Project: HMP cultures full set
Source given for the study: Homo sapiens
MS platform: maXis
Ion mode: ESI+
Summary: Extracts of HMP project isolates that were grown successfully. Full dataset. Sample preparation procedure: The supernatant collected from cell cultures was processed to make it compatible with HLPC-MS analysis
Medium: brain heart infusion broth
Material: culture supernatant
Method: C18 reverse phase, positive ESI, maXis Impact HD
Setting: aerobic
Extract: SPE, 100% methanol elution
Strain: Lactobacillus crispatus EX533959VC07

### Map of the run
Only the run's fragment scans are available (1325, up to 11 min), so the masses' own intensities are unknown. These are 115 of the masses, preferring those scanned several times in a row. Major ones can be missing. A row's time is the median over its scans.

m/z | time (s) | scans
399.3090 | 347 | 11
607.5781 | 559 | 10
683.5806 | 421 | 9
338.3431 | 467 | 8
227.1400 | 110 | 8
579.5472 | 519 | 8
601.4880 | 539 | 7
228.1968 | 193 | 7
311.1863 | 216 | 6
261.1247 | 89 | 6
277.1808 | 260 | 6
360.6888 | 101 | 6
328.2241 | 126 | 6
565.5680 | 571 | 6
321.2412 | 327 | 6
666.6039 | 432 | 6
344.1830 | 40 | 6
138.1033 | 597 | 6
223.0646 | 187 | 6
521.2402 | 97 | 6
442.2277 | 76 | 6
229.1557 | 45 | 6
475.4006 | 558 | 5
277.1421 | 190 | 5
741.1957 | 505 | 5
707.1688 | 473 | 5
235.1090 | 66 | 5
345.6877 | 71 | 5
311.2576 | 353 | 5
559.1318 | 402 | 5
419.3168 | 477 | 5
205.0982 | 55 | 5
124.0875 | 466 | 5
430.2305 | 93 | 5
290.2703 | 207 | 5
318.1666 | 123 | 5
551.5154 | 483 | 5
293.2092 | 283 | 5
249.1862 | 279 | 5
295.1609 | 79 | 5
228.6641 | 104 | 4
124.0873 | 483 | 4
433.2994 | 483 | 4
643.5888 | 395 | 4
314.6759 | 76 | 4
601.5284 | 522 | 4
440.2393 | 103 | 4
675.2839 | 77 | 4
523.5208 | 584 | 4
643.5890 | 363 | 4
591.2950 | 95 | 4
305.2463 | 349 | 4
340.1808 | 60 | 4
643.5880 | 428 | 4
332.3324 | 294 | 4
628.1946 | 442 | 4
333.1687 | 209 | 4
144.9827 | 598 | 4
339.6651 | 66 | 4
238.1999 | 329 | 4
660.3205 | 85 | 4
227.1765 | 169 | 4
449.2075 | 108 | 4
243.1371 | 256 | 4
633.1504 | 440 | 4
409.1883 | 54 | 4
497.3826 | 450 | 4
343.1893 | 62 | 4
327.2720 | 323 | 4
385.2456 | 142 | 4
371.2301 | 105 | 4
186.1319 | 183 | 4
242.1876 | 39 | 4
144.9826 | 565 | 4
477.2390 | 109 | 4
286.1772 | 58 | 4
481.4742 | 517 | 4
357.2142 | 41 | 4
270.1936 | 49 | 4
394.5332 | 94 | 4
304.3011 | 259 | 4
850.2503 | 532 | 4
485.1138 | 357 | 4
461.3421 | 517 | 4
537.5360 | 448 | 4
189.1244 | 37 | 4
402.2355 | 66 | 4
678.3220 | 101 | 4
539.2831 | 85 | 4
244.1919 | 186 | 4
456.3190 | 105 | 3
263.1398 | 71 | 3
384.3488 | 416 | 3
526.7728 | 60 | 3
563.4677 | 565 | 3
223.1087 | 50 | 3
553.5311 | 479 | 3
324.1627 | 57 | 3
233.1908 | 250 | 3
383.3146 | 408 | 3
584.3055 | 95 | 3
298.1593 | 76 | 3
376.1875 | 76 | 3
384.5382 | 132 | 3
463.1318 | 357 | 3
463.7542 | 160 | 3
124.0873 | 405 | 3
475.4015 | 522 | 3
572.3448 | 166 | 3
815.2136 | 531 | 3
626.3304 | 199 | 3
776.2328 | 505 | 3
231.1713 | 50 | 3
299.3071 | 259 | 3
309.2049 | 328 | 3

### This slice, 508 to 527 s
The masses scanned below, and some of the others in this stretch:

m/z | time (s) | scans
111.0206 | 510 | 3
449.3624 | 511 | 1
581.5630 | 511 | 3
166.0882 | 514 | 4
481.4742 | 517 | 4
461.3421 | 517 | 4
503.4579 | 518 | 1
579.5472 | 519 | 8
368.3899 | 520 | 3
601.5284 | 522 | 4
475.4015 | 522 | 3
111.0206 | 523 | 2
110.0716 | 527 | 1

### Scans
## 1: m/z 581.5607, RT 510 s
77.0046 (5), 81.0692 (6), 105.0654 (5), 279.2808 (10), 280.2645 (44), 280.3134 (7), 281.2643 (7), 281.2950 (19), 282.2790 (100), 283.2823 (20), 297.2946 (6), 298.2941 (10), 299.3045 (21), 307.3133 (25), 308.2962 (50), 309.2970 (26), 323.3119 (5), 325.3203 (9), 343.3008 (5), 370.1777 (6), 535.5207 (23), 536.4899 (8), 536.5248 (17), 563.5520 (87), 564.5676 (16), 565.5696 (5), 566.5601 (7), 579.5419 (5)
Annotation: Ion C36H73N2O3+, likely [M+H]+ of C36H72N2O3; structure open. (p = 0.84). Class: Fatty Acyls.
Peak assignments: 81.0692: C6H9+; 105.0654: C3H9N2O2+; 279.2808: C18H35N2+; 280.2645: C18H34NO+; 281.2950: C18H37N2+; 282.2790: C18H36NO+; 299.3045: C18H39N2O+; 307.3133: C20H39N2+; 308.2962: C20H38NO+; 325.3203: C20H41N2O+; 535.5207: C34H67N2O2+; 563.5520: C36H71N2O2+
Possible structures for C36H72N2O3 [M+H]+ (probability): CCCCCCCCCCCCCCCC(=O)NCCNC(=O)CCCCCCCCCCC(O)CCCCCC (in silico) 12%; not listed 88%

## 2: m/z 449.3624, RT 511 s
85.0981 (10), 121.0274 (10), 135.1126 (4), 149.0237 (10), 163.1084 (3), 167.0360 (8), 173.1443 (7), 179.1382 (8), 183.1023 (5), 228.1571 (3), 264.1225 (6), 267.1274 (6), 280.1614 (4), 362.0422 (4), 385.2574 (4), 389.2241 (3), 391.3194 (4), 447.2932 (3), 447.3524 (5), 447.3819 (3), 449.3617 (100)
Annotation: Tentative composition C26H50NaO4+. This ion alone may not settle the call.

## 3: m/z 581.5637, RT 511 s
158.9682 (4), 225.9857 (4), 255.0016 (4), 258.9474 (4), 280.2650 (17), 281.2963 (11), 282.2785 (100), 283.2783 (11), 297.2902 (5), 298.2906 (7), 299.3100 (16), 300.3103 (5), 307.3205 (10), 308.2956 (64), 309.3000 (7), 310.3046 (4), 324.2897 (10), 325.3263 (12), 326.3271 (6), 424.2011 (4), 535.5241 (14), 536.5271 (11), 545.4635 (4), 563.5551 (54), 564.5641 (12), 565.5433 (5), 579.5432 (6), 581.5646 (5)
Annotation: Ion C36H73N2O3+, likely [M+H]+ of C36H72N2O3; structure open. (p = 0.86). Class: Fatty Acyls.
Peak assignments: 280.2650: C18H34NO+; 281.2963: C18H37N2+; 282.2785: C18H36NO+; 297.2902: C18H37N2O+; 308.2956: C20H38NO+; 324.2897: C20H38NO2+; 535.5241: C34H67N2O2+; 563.5551: C36H71N2O2+; 581.5646: C36H73N2O3+ precursor
Possible structures for C36H72N2O3 [M+H]+ (probability): CCCCCCCCCCCCCCCC(=O)NCCNC(=O)CCCCCCCCCCC(O)CCCCCC (in silico) 12%; not listed 88%

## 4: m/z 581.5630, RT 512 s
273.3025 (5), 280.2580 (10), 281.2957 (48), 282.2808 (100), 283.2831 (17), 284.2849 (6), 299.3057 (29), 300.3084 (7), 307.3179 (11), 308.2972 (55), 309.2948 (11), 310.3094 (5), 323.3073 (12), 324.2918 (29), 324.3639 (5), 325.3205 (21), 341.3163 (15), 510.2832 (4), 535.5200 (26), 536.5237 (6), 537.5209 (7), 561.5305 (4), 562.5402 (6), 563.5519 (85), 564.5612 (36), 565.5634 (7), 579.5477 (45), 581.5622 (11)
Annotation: Ion C36H73N2O3+, likely [M+H]+ of C36H72N2O3; structure open. (p = 0.85). Class: Fatty Acyls.
Peak assignments: 281.2957: C18H37N2+; 282.2808: C18H36NO+; 299.3057: C18H39N2O+; 308.2972: C20H38NO+; 310.3094: C20H40NO+; 323.3073: C20H39N2O+; 324.2918: C20H38NO2+; 324.3639: C22H46N+; 325.3205: C20H41N2O+; 341.3163: C20H41N2O2+; 535.5200: C34H67N2O2+; 563.5519: C36H71N2O2+; 581.5622: C36H73N2O3+ precursor
Possible structures for C36H72N2O3 [M+H]+ (probability): CCCCCCCCCCCCCCCC(=O)NCCNC(=O)CCCCCCCCCCC(O)CCCCCC (in silico) 12%; not listed 88%

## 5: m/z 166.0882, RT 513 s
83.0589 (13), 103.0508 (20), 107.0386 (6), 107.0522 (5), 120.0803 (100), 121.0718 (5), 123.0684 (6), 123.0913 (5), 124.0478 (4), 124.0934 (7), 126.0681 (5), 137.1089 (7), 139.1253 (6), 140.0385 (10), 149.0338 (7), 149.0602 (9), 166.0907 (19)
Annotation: Ion C9H12NO2+, likely [M+H]+ of C9H11NO2; structure open. (p = 0.94).
Peak assignments: 120.0803: C8H10N+; 149.0602: C9H9O2+
Possible structures (probability): Phenylalanine, NC(Cc1ccccc1)C(=O)O as [M+H]+ 13%; Cinnamic acid, O=C(O)C=Cc1ccccc1 as [M+NH4]+ 9%; not listed 78%

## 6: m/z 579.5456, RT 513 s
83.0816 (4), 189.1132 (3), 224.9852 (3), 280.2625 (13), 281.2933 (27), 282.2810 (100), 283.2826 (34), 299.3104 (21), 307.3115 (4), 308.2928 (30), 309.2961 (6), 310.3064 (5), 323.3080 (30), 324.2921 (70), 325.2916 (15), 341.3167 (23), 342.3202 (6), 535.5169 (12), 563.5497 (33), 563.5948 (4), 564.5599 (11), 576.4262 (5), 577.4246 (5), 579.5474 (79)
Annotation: Ion C36H71N2O3+, likely [M+H]+ of C36H70N2O3; structure open. This scan alone may not settle the call. (p = 0.78).
Peak assignments: 280.2625: C18H34NO+; 282.2810: C18H36NO+; 323.3080: C20H39N2O+; 324.2921: C20H38NO2+; 341.3167: C20H41N2O2+; 579.5474: C36H71N2O3+ precursor
Possible structures for C36H70N2O3 [M+H]+ (probability): CCCCCCCCCCCCCCCC(=O)NCCN(C(C)=O)C(=O)CCCCCCCCCCCCCCC (in silico) 10%; not listed 90%

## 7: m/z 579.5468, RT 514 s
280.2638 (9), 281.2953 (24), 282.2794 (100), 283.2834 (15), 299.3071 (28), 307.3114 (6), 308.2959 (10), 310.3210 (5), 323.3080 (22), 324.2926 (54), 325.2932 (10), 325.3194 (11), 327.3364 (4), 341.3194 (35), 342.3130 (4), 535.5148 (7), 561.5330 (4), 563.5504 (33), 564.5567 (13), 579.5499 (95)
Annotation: Ion C36H71N2O3+, likely [M+H]+ of C36H70N2O3; structure open. (p = 0.91). Class: Fatty Acyls.
Peak assignments: 280.2638: C18H34NO+; 281.2953: C18H37N2+; 282.2794: C18H36NO+; 299.3071: C18H39N2O+; 307.3114: C20H39N2+; 308.2959: C20H38NO+; 323.3080: C20H39N2O+; 324.2926: C20H38NO2+; 327.3364: C20H43N2O+; 341.3194: C20H41N2O2+; 561.5330: C36H69N2O2+; 579.5499: C36H71N2O3+ precursor
Possible structures for C36H70N2O3 [M+H]+ (probability): CCCCCCCCCCCCCCCC(=O)NCCN(C(C)=O)C(=O)CCCCCCCCCCCCCCC (in silico) 22%; not listed 78%

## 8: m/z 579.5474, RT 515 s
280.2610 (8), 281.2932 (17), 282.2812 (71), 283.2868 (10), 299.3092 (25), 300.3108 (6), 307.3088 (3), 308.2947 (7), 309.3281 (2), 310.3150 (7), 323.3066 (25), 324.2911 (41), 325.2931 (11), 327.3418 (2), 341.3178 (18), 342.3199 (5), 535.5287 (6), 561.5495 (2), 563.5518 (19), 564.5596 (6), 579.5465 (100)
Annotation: Ion C36H71N2O3+, likely [M+H]+ of C36H70N2O3; structure open. (p = 0.81).
Peak assignments: 282.2812: C18H36NO+; 308.2947: C20H38NO+; 323.3066: C20H39N2O+; 324.2911: C20H38NO2+; 341.3178: C20H41N2O2+; 579.5465: C36H71N2O3+ precursor
Possible structures for C36H70N2O3 [M+H]+ (probability): CCCCCCCCCCCCCCCC(=O)NCCN(C(C)=O)C(=O)CCCCCCCCCCCCCCC (in silico) 13%; CCCCCCCCCCCCCCCC(=O)N(CCNC(C)=O)C(=O)CCCCCCCCCCCCCCC (in silico) 3%; not listed 84%

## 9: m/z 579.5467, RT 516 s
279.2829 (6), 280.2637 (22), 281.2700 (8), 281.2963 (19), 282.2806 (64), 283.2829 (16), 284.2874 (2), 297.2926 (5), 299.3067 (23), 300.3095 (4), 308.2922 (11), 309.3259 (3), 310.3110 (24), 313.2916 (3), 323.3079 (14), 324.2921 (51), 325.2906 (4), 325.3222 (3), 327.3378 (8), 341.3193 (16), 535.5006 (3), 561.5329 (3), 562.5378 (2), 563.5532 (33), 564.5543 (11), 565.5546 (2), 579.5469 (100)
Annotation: Ion C36H71N2O3+, likely [M+H]+ of C36H70N2O3; structure open. (p = 0.80).
Peak assignments: 280.2637: C18H34NO+; 281.2963: C18H37N2+; 282.2806: C18H36NO+; 297.2926: C18H37N2O+; 299.3067: C18H39N2O+; 309.3259: C20H41N2+; 310.3110: C20H40NO+; 313.2916: C23H37+; 323.3079: C20H39N2O+; 324.2921: C20H38NO2+; 325.3222: C20H41N2O+; 327.3378: C20H43N2O+; 341.3193: C20H41N2O2+; 561.5329: C36H69N2O2+; 579.5469: C36H71N2O3+ precursor
Possible structures for C36H70N2O3 [M+H]+ (probability): CCCCCCCCCCCCCCCC(=O)NCCN(C(C)=O)C(=O)CCCCCCCCCCCCCCC (in silico) 13%; CCCCCCCCCCCCCCCC(=O)N(CCNC(C)=O)C(=O)CCCCCCCCCCCCCCC (in silico) 3%; not listed 84%

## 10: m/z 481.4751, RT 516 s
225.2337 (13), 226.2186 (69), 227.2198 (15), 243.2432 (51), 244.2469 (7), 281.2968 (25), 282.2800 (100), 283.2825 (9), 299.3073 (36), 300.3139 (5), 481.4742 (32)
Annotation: Ion C30H61N2O2+, likely [M+H]+ of C30H60N2O2; structure open. (p = 0.95).
Peak assignments: 225.2337: C14H29N2+; 226.2186: C14H28NO+; 243.2432: C14H31N2O+; 281.2968: C18H37N2+; 282.2800: C18H36NO+; 299.3073: C18H39N2O+; 481.4742: C30H61N2O2+ precursor
Possible structures for C30H60N2O2 [M+H]+ (probability): CCCCCCCCCCCCCCCC(=O)NCCNC(=O)CCCCCCCCCCC (in silico) 18%; not listed 82%

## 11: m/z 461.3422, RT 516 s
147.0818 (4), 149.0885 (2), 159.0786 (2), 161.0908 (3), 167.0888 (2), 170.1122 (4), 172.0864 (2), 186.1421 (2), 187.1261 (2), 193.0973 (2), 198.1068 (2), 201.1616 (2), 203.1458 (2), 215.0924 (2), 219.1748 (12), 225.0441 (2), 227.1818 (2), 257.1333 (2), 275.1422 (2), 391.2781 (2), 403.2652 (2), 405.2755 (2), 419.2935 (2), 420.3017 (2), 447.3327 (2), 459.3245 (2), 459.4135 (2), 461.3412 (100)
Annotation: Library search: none. Formula: undetermined. Mass differences fit C3H6 to 419.2935.

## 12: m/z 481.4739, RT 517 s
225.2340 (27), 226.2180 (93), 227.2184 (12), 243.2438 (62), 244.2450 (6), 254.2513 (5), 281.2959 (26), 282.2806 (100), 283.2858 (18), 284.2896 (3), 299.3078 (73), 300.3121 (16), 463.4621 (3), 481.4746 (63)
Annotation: Ion C30H61N2O2+, likely [M+H]+ of C30H60N2O2; structure open. (p = 0.95).
Peak assignments: 225.2340: C14H29N2+; 226.2180: C14H28NO+; 243.2438: C14H31N2O+; 281.2959: C18H37N2+; 282.2806: C18H36NO+; 299.3078: C18H39N2O+; 481.4746: C30H61N2O2+ precursor
Possible structures for C30H60N2O2 [M+H]+ (probability): CCCCCCCCCCCCCCCC(=O)NCCNC(=O)CCCCCCCCCCC (in silico) 18%; not listed 82%

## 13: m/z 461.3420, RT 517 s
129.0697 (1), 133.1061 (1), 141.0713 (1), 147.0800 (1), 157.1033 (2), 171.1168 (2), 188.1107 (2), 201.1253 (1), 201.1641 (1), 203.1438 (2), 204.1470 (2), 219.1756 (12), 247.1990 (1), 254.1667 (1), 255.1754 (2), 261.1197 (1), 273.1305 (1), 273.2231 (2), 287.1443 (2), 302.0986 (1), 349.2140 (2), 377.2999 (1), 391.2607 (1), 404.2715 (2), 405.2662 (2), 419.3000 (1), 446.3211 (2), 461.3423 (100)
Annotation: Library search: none. Formula: undetermined. Fragments with one fitting formula: 141.0713 C11H9+.

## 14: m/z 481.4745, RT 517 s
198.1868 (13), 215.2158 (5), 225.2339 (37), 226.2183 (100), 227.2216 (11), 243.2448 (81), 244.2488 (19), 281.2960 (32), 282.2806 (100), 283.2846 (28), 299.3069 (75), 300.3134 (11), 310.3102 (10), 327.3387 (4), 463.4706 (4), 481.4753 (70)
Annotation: Ion C30H61N2O2+, likely [M+H]+ of C30H60N2O2; structure open. (p = 0.95).
Peak assignments: 198.1868: C12H24NO+; 225.2339: C14H29N2+; 226.2183: C14H28NO+; 243.2448: C14H31N2O+; 281.2960: C18H37N2+; 282.2806: C18H36NO+; 299.3069: C18H39N2O+; 310.3102: C20H40NO+; 481.4753: C30H61N2O2+ precursor
Possible structures for C30H60N2O2 [M+H]+ (probability): CCCCCCCCCCCCCCCC(=O)NCCNC(=O)CCCCCCCCCCC (in silico) 18%; not listed 82%

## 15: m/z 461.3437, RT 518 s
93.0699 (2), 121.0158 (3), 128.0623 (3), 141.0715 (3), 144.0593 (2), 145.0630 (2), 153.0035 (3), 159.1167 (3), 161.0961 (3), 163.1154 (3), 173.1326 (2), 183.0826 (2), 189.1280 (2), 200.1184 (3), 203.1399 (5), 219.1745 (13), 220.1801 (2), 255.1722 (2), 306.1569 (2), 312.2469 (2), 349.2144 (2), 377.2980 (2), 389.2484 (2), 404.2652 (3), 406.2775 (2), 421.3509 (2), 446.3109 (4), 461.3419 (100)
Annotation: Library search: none. Formula: undetermined. Fragments with one fitting formula: 141.0715 C11H9+, 93.0699 C7H9+.

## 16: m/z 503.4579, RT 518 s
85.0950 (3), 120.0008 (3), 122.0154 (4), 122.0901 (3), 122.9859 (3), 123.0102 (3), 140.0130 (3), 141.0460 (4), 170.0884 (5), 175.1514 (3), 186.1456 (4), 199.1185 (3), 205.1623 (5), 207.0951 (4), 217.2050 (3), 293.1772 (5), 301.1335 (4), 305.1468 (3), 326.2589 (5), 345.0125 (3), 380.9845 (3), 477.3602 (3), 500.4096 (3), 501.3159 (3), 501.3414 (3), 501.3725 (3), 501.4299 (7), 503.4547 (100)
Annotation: Appears at about the same time as scan 10, and the two masses fit one molecule, C30H60N2O2, as [M+H]+ there and [M+Na]+ here. That would make the ion C30H60N2NaO2+.

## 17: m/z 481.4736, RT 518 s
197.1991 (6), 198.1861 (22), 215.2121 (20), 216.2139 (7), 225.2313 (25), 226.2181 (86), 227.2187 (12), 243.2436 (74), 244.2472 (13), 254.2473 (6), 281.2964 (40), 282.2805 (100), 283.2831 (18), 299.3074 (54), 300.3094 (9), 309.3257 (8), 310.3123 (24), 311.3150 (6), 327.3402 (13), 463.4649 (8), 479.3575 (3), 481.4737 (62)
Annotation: Ion C30H61N2O2+, likely [M+H]+ of C30H60N2O2; structure open. (p = 0.94).
Peak assignments: 198.1861: C12H24NO+; 215.2121: C12H27N2O+; 226.2181: C14H28NO+; 243.2436: C14H31N2O+; 254.2473: C16H32NO+; 281.2964: C18H37N2+; 282.2805: C18H36NO+; 299.3074: C18H39N2O+; 309.3257: C20H41N2+; 310.3123: C20H40NO+; 327.3402: C20H43N2O+; 463.4649: C30H59N2O+; 481.4737: C30H61N2O2+ precursor
Possible structures for C30H60N2O2 [M+H]+ (probability): CCCCCCCCCCCCCCCC(=O)NCCNC(=O)CCCCCCCCCCC (in silico) 18%; not listed 82%

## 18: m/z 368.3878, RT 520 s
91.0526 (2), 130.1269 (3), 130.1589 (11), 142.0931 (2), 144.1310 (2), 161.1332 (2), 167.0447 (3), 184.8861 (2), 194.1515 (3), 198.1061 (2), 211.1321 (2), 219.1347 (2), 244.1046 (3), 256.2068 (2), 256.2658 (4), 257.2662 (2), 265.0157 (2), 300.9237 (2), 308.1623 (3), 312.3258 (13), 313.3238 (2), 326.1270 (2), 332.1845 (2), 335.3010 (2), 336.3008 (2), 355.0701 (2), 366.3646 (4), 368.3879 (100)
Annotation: Tentative composition C24H50NO+. This scan alone may not settle the call.

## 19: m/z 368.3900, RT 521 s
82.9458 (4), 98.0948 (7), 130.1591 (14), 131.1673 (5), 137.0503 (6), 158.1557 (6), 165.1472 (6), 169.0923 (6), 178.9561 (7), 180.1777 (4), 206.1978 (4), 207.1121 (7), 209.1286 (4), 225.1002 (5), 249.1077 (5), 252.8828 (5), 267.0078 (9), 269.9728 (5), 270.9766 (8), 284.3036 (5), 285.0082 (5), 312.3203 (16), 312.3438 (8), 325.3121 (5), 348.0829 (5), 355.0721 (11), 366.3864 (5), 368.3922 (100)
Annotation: Tentative composition C24H50NO+. This scan alone may not settle the call.

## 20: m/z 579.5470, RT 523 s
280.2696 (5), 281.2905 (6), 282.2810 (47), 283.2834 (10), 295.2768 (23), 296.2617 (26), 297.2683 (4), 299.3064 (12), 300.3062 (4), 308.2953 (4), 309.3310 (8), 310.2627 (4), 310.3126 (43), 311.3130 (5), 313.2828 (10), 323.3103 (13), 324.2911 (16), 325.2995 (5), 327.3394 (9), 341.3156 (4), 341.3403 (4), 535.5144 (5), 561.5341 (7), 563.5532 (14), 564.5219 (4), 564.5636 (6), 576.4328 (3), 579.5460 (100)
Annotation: Ion C36H71N2O3+, likely [M+H]+ of C36H70N2O3; structure open. (p = 0.78).
Peak assignments: 282.2810: C18H36NO+; 295.2768: C18H35N2O+; 299.3064: C18H39N2O+; 308.2953: C20H38NO+; 310.3126: C20H40NO+; 324.2911: C20H38NO2+; 327.3394: C20H43N2O+; 341.3156: C20H41N2O2+; 341.3403: C22H45O2+; 561.5341: C36H69N2O2+; 579.5460: C36H71N2O3+ precursor
Possible structures for C36H70N2O3 [M+H]+ (probability): CCCCCCCCCCCCCCCC(=O)NCCN(C(C)=O)C(=O)CCCCCCCCCCCCCCC (in silico) 13%; CCCCCCCCCCCCCCCC(=O)N(CCNC(C)=O)C(=O)CCCCCCCCCCCCCCC (in silico) 3%; not listed 84%

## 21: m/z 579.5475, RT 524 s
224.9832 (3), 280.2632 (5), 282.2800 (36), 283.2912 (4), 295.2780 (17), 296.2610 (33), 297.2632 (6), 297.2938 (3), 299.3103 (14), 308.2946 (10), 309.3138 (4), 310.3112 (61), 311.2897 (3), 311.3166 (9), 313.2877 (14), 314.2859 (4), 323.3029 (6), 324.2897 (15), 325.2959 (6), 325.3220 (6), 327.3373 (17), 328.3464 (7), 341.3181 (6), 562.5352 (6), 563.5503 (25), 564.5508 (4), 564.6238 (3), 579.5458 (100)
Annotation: Ion C36H71N2O3+, likely [M+H]+ of C36H70N2O3; structure open. (p = 0.75).
Peak assignments: 280.2632: C18H34NO+; 282.2800: C18H36NO+; 296.2610: C18H34NO2+; 308.2946: C20H38NO+; 310.3112: C20H40NO+; 314.2859: C22H36N+; 324.2897: C20H38NO2+; 325.3220: C20H41N2O+; 327.3373: C20H43N2O+; 341.3181: C20H41N2O2+; 579.5458: C36H71N2O3+ precursor
Possible structures for C36H70N2O3 [M+H]+ (probability): CCCCCCCCCCCCCCCC(=O)NCCN(C(C)=O)C(=O)CCCCCCCCCCCCCCC (in silico) 15%; not listed 85%

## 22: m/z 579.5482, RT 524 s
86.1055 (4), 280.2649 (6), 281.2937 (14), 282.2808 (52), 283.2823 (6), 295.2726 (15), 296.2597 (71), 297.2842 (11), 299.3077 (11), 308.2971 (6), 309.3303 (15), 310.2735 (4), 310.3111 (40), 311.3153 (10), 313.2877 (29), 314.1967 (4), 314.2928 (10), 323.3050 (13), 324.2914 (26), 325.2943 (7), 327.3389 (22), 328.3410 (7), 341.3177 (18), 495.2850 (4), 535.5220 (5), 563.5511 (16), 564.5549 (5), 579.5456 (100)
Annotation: Ion C36H71N2O3+, likely [M+H]+ of C36H70N2O3; structure open. (p = 0.77).
Peak assignments: 280.2649: C18H34NO+; 282.2808: C18H36NO+; 296.2597: C18H34NO2+; 299.3077: C18H39N2O+; 308.2971: C20H38NO+; 310.2735: C19H36NO2+; 310.3111: C20H40NO+; 323.3050: C20H39N2O+; 324.2914: C20H38NO2+; 327.3389: C20H43N2O+; 341.3177: C20H41N2O2+; 535.5220: C34H67N2O2+; 579.5456: C36H71N2O3+ precursor
Possible structures for C36H70N2O3 [M+H]+ (probability): CCCCCCCCCCCCCCCC(=O)NCCN(C(C)=O)C(=O)CCCCCCCCCCCCCCC (in silico) 15%; not listed 85%

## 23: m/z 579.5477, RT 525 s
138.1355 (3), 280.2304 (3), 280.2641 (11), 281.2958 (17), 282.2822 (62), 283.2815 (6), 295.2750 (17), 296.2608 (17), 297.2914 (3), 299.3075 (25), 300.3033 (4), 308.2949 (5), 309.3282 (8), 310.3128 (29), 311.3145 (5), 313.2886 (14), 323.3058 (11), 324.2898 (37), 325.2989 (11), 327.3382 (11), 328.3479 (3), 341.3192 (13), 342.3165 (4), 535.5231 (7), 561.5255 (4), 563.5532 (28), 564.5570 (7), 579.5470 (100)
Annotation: Ion C36H71N2O3+, likely [M+H]+ of C36H70N2O3; structure open. (p = 0.80).
Peak assignments: 280.2641: C18H34NO+; 281.2958: C18H37N2+; 282.2822: C18H36NO+; 295.2750: C18H35N2O+; 296.2608: C18H34NO2+; 297.2914: C18H37N2O+; 299.3075: C18H39N2O+; 308.2949: C20H38NO+; 309.3282: C20H41N2+; 310.3128: C20H40NO+; 313.2886: C23H37+; 323.3058: C20H39N2O+; 324.2898: C20H38NO2+; 327.3382: C20H43N2O+; 341.3192: C20H41N2O2+; 535.5231: C34H67N2O2+; 579.5470: C36H71N2O3+ precursor
Possible structures for C36H70N2O3 [M+H]+ (probability): CCCCCCCCCCCCCCCC(=O)NCCN(C(C)=O)C(=O)CCCCCCCCCCCCCCC (in silico) 13%; CCCCCCCCCCCCCCCC(=O)N(CCNC(C)=O)C(=O)CCCCCCCCCCCCCCC (in silico) 3%; not listed 84%

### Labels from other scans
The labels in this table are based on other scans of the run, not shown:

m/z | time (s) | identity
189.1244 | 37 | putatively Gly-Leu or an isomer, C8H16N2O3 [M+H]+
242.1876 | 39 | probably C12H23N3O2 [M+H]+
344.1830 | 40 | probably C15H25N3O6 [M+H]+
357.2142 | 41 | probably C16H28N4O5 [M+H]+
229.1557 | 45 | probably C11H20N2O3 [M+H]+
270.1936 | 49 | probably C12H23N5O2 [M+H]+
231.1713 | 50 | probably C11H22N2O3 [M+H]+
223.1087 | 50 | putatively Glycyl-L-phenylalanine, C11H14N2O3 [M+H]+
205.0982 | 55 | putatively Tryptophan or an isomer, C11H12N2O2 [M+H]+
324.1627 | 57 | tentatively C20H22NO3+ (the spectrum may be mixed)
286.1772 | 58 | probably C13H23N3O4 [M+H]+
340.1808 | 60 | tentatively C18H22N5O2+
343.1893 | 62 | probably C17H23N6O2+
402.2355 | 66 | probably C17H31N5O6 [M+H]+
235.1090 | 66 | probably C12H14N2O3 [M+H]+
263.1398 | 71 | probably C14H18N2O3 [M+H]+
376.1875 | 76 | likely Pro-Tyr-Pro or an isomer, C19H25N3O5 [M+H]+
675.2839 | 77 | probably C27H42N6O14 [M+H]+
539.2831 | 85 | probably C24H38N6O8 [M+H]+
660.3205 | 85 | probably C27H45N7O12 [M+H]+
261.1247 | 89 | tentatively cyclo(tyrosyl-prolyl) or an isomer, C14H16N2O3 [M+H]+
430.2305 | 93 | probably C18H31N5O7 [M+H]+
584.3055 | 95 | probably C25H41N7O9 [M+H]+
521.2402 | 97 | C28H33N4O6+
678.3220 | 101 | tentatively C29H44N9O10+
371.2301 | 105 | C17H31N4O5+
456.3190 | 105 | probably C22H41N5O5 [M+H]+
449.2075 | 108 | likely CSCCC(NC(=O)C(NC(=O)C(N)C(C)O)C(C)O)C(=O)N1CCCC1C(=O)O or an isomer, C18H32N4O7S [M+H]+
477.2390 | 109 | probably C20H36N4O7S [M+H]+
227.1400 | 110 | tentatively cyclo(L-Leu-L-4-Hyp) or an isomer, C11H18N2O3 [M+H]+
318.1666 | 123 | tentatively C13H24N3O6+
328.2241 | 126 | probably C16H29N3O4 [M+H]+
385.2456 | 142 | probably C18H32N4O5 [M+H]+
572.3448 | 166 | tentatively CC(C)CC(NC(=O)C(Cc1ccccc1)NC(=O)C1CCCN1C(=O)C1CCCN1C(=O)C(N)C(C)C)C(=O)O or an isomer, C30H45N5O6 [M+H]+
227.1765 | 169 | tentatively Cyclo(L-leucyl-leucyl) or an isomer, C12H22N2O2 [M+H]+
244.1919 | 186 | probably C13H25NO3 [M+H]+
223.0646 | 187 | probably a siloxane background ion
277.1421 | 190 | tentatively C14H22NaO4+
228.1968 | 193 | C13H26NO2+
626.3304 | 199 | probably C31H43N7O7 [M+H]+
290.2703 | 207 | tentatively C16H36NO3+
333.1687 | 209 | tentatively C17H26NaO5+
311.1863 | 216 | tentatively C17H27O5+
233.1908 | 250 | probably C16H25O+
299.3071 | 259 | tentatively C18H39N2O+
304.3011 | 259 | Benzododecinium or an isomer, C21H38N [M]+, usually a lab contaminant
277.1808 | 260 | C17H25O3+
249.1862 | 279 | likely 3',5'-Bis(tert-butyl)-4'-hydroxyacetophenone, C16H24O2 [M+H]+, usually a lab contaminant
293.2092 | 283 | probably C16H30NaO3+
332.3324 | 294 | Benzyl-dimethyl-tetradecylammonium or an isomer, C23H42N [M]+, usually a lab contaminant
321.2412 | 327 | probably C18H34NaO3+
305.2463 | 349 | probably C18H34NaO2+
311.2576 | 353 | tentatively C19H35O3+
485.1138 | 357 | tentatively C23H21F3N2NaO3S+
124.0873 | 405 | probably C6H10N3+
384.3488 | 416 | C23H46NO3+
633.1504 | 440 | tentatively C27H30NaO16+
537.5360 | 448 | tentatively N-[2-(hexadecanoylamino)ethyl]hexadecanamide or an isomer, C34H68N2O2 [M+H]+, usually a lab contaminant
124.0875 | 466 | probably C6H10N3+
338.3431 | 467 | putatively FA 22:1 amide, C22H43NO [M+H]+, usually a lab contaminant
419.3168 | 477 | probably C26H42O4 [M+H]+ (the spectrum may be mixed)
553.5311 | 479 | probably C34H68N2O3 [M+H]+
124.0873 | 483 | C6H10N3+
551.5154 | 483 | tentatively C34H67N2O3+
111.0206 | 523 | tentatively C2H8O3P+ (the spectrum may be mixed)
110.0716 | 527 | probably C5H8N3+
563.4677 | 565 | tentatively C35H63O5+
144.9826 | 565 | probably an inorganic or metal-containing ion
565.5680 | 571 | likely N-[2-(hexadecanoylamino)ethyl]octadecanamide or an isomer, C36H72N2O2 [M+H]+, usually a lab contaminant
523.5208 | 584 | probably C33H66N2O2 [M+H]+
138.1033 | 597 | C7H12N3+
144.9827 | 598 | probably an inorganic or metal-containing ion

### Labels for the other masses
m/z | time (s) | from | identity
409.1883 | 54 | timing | probably [2M+H]+ of the molecule that gives 205.0982 (putatively Tryptophan or an isomer)
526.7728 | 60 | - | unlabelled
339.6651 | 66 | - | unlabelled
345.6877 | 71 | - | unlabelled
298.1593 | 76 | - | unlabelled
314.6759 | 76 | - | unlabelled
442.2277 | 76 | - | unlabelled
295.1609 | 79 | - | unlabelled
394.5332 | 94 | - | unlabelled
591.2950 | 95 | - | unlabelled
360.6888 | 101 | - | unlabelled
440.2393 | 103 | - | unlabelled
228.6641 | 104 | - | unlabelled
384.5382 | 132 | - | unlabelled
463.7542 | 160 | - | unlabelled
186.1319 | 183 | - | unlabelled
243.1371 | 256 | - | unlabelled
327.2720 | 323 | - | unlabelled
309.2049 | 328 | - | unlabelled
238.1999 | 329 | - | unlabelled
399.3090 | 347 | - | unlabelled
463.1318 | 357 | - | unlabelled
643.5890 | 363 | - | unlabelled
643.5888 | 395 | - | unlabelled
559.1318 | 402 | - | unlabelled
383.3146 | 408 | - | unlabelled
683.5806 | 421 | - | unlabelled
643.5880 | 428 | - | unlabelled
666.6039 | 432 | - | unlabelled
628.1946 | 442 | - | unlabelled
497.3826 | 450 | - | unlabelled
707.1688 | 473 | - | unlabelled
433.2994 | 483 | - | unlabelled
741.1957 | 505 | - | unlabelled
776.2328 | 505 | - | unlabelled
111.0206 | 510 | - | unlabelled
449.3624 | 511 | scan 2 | tentatively C26H50NaO4+
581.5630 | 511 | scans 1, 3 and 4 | probably C36H72N2O3 [M+H]+
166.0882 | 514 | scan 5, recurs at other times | probably C9H11NO2 [M+H]+ (perhaps background, or a peak's tail)
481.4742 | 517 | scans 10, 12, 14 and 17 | probably C30H60N2O2 [M+H]+
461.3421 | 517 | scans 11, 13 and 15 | unlabelled
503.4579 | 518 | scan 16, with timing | probably [M+Na]+ of the molecule that gives 481.4742 (C30H60N2O2)
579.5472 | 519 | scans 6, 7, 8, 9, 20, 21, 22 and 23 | probably C36H70N2O3 [M+H]+
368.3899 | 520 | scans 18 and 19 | tentatively C24H50NO+
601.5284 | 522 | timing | probably [M+Na]+ of the molecule that gives 579.5472 (C36H70N2O3)
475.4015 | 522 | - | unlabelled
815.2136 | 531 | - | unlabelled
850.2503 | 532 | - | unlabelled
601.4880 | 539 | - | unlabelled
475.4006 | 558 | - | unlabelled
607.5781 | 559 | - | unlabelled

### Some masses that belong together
- At 55 s, 2 masses probably come from one molecule, putatively Tryptophan or an isomer (C11H12N2O2): 205.0982 [M+H]+ and 409.1883 [2M+H]+.
- At 517 s, 2 masses probably come from one molecule, C30H60N2O2: 481.4742 [M+H]+ and 503.4579 [M+Na]+.
- At 519 s, 2 masses probably come from one molecule, C36H70N2O3: 579.5472 [M+H]+ and 601.5284 [M+Na]+.